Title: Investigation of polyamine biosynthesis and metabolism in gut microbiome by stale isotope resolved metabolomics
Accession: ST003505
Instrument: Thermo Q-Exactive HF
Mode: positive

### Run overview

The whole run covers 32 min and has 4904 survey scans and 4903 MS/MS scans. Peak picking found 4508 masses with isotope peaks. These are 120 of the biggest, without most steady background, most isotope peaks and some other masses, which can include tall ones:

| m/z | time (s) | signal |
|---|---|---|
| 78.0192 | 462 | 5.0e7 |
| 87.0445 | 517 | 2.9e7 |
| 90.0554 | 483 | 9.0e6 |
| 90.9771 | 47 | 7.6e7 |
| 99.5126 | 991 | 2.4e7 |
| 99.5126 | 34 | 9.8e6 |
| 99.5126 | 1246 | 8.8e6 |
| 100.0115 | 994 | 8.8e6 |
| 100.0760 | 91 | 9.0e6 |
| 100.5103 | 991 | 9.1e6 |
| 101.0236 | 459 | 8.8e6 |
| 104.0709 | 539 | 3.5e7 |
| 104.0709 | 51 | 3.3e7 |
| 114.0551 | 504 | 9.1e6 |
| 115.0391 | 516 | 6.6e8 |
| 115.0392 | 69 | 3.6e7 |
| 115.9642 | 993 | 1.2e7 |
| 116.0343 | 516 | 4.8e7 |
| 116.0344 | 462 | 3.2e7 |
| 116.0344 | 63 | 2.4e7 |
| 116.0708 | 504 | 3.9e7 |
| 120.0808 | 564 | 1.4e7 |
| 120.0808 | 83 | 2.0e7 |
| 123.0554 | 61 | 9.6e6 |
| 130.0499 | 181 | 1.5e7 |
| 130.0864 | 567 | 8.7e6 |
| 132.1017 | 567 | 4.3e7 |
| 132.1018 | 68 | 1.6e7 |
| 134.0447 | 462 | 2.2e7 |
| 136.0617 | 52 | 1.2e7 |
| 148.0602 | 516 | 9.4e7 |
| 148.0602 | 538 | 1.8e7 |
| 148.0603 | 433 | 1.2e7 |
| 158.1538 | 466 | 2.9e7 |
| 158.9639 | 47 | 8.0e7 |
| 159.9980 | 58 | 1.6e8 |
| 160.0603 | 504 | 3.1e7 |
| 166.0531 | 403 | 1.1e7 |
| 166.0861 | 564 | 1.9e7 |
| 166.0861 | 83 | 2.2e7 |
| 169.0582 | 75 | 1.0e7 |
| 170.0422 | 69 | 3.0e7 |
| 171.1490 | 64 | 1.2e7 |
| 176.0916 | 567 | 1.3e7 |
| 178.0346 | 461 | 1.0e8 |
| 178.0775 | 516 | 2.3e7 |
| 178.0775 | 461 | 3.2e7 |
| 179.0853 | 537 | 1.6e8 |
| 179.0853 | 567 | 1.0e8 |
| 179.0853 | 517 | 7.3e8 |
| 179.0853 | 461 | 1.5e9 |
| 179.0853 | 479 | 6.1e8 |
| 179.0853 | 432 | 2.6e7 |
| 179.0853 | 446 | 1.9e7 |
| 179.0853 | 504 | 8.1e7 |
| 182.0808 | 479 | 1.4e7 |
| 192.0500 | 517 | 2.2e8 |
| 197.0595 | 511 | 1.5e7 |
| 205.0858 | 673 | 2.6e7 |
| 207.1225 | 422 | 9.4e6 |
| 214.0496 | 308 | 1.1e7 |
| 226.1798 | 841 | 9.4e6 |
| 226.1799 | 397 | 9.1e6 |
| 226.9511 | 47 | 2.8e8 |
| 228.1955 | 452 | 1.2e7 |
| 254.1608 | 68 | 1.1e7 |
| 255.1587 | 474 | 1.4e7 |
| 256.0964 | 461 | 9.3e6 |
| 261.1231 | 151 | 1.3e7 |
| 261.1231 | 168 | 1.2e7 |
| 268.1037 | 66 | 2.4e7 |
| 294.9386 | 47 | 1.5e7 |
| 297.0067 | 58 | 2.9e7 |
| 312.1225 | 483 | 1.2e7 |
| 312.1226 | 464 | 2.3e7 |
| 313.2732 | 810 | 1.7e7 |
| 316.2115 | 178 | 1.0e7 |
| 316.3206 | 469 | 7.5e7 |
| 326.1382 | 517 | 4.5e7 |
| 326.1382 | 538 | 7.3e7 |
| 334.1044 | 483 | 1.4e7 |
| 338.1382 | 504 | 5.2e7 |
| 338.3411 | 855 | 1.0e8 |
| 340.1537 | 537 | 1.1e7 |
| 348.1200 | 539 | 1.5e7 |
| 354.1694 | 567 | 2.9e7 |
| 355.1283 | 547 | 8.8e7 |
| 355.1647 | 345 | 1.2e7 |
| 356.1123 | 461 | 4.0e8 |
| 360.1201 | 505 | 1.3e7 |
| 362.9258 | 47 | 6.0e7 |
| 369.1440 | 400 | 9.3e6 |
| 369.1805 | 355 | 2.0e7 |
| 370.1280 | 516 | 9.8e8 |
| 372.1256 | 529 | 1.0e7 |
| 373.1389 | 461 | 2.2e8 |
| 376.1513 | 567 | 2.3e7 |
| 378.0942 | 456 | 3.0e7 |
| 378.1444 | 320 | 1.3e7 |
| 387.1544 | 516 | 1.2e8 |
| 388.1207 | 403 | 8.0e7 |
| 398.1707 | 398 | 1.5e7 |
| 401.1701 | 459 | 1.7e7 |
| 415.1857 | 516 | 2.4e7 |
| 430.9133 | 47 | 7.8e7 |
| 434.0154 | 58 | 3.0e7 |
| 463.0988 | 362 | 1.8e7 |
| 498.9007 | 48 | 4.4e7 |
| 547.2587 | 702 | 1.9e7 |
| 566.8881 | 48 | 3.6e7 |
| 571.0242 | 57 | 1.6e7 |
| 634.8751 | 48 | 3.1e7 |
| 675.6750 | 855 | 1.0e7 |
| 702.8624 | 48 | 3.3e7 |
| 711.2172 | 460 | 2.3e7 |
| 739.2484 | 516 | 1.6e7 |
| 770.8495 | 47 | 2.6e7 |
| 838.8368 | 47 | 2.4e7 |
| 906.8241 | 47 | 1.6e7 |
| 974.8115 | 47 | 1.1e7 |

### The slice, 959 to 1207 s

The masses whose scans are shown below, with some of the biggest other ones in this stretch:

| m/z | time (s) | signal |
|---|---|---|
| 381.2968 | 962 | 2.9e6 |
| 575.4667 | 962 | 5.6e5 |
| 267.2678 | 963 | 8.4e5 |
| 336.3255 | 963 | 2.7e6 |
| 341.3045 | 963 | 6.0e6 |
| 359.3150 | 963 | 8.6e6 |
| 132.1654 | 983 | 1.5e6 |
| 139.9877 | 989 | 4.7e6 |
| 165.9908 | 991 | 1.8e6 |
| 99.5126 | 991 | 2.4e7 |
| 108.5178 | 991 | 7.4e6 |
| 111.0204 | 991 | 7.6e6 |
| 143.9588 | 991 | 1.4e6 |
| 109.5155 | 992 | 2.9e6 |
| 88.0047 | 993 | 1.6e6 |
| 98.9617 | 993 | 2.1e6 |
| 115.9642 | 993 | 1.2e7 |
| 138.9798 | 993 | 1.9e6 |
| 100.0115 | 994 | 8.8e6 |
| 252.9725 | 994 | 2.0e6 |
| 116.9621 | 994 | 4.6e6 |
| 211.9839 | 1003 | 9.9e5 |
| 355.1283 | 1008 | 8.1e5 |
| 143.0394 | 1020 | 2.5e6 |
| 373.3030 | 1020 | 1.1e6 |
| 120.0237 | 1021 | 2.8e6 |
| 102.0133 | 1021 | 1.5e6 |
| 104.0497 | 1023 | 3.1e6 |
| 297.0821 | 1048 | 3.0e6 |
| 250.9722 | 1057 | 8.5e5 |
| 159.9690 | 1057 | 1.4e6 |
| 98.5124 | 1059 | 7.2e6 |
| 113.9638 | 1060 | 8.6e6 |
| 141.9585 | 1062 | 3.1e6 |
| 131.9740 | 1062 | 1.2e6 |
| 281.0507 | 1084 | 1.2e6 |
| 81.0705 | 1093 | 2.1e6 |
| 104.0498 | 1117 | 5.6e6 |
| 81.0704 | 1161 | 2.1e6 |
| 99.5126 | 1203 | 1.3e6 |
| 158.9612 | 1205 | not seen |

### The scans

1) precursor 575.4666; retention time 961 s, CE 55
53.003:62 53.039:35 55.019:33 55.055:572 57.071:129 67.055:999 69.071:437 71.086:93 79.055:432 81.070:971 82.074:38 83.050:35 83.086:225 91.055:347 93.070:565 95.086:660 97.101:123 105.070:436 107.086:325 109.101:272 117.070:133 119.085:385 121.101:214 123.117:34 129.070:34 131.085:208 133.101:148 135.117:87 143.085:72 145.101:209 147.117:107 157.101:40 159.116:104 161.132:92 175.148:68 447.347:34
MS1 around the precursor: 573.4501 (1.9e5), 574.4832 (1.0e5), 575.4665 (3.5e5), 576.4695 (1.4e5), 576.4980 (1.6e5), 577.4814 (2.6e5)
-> Tentative composition C36H63O5+.
Peak formulas, by exact mass: 175.148 C13H19+ | 161.132 C12H17+ | 159.116 C12H15+ | 147.117 C11H15+ | 145.101 C11H13+ | 143.085 C11H11+ | 135.117 C10H15+ | 133.101 C10H13+ | 131.085 C10H11+ | 121.101 C9H13+ | 119.085 C9H11+ | 117.070 C9H9+ | 109.101 C8H13+ | 107.086 C8H11+ | 105.070 C8H9+ | 97.101 C7H13+ | 95.086 C7H11+ | 93.070 C7H9+ | 91.055 C7H7+ | 83.086 C6H11+ | 81.070 C6H9+ | 79.055 C6H7+ | 71.086 C5H11+ | 69.071 C5H9+ | 67.055 C5H7+ | 57.071 C4H9+ | 55.055 C4H7+ | 53.003 C3HO+

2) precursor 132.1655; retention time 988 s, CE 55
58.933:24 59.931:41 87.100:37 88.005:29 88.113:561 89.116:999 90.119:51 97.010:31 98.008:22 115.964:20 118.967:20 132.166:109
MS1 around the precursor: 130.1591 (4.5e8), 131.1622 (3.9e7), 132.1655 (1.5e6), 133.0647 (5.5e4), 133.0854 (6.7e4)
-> Tentative composition C8H20N+. What was isolated is the M+2 isotope of that ion.

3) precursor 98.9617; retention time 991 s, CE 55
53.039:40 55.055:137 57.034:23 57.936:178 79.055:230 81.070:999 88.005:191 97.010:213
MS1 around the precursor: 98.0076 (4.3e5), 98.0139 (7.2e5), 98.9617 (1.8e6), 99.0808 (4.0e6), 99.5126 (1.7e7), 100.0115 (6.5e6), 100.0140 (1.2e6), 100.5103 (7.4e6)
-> No formula scored well. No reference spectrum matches. The spectrum may be mixed.

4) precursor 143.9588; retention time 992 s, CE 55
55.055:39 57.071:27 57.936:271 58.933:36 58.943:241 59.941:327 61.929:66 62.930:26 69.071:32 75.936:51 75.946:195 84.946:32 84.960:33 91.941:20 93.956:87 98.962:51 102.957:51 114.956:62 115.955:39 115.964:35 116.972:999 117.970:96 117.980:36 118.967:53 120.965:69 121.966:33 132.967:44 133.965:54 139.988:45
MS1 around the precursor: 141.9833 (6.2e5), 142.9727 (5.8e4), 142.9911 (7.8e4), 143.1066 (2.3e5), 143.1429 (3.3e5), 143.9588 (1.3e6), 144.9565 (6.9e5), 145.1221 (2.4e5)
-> Likely inorganic or metal-containing ion.

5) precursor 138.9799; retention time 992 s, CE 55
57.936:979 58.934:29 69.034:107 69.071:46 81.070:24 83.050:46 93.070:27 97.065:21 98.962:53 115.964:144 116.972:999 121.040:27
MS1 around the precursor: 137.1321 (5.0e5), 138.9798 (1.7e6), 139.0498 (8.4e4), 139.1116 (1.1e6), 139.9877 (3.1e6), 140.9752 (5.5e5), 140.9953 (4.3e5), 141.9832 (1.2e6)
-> Likely inorganic or metal-containing ion.

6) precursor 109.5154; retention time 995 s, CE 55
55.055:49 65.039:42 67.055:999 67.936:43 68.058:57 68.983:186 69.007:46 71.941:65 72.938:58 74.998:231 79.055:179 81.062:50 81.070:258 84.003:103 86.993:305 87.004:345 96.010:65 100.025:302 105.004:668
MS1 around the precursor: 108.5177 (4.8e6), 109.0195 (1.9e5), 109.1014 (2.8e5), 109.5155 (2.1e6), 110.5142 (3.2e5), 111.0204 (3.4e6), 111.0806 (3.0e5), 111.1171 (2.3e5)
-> No formula scored well. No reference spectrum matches.

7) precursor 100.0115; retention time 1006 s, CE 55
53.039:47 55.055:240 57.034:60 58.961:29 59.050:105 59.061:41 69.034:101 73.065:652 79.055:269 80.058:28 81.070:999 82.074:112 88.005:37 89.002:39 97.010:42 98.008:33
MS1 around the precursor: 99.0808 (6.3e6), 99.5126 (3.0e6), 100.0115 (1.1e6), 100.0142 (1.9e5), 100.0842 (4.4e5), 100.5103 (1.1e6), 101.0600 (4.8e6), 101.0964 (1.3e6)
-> No formula scored well. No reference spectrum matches. The spectrum may be mixed.

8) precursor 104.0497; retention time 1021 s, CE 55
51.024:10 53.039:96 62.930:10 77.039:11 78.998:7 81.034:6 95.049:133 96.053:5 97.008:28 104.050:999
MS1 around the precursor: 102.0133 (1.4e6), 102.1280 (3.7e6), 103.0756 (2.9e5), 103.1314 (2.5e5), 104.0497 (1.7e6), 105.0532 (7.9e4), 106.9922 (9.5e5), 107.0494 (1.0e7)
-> The ion is C7H6N+.

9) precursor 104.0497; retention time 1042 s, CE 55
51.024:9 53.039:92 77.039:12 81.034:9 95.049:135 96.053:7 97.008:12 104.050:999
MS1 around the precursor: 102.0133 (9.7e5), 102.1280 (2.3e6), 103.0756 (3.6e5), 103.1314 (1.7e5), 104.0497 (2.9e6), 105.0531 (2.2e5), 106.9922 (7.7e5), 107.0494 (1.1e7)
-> The ion is C7H6N+.

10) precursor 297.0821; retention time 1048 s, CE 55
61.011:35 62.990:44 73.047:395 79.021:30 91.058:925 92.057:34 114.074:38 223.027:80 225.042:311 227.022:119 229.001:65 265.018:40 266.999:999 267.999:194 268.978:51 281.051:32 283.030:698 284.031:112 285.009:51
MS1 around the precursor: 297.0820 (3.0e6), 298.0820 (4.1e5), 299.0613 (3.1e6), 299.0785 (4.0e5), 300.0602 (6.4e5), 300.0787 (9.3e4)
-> Likely siloxane background ion.

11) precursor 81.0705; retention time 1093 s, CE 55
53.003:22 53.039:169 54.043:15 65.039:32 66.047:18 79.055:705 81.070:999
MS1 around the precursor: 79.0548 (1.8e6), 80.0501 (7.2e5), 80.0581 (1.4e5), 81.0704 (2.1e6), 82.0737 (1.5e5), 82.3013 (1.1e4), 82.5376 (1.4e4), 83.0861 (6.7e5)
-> Precursor loses C2H4 to 53.039. Fragments with one fitting formula: 79.055 C6H7+. No formula scored well. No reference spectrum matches.

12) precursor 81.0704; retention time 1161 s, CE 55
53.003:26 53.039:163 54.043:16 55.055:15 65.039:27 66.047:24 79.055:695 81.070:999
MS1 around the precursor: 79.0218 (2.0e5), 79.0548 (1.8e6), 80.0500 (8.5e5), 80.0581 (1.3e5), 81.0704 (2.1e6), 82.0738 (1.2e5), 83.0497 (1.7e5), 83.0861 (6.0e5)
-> Precursor loses C2H4 to 53.039. Fragments with one fitting formula: 79.055 C6H7+. No formula scored well. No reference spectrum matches.

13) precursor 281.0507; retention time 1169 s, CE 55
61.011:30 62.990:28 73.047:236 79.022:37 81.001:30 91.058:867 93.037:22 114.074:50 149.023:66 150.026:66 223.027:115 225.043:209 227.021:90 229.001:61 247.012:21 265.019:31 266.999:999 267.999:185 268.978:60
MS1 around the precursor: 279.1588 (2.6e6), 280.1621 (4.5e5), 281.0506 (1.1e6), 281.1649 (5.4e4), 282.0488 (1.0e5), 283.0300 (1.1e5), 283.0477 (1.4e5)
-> Likely siloxane background ion.

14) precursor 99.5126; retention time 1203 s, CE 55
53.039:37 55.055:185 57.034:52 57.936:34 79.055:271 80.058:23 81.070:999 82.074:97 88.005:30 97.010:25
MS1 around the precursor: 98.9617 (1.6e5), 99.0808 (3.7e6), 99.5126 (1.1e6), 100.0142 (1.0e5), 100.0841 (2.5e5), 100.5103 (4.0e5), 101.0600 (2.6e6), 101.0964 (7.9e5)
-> No formula scored well. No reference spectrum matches. The spectrum may be mixed.

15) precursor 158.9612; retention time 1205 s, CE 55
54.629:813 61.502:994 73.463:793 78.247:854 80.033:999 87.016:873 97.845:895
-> Likely inorganic or metal-containing ion. A better scan would help confirm this.

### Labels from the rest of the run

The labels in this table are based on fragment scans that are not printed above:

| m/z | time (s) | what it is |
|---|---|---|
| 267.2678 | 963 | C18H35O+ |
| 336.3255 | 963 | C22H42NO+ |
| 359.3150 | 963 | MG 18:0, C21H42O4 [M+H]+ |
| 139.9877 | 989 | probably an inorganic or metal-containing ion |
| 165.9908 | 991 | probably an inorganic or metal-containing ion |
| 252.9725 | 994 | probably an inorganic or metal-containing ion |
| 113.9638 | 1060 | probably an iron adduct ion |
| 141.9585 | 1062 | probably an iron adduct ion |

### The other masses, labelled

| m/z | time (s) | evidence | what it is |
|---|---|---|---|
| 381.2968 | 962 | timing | probably [M+Na]+ of the molecule that gives 359.3150 (MG 18:0) |
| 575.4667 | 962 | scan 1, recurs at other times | tentatively C36H63O5+ (perhaps background, or a peak's tail) |
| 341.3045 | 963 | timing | probably [M+H-H2O]+ of the molecule that gives 359.3150 (MG 18:0) |
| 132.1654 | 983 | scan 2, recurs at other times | perhaps an isotope peak of C8H20N+ (perhaps background, or a peak's tail) |
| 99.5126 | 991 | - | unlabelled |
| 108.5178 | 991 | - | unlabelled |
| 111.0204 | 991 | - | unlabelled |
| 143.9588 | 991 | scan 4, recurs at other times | probably an inorganic or metal-containing ion (perhaps background, or a peak's tail) |
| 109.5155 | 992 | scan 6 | unlabelled |
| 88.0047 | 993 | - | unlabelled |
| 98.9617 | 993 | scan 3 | unlabelled |
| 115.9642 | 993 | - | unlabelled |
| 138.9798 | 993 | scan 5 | probably an inorganic or metal-containing ion |
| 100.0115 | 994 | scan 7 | unlabelled |
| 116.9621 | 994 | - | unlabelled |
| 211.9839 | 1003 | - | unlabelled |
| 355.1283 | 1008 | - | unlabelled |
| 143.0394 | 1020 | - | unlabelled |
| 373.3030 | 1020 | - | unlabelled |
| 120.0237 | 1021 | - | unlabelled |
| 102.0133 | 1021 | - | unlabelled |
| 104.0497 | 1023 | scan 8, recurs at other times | probably C7H6N+ (perhaps background, or a peak's tail) |
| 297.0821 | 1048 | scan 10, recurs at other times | probably a siloxane background ion (perhaps background, or a peak's tail) |
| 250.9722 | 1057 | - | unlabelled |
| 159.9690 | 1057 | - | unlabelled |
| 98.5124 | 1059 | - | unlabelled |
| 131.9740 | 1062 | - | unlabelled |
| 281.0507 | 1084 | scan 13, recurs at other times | probably a siloxane background ion (perhaps background, or a peak's tail) |
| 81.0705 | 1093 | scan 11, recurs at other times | unlabelled (perhaps background, or a peak's tail) |
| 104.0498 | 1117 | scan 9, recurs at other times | probably C7H6N+ (perhaps background, or a peak's tail) |
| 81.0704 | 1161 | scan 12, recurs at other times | unlabelled (perhaps background, or a peak's tail) |
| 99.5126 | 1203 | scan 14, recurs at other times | unlabelled (perhaps background, or a peak's tail) |
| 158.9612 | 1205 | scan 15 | probably an inorganic or metal-containing ion (not in the survey scan, so doubtful) |

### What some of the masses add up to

- At 963 s, 3 masses probably come from one molecule, MG 18:0 (C21H42O4): 359.3150 [M+H]+, 381.2968 [M+Na]+ and 341.3045 [M+H-H2O]+.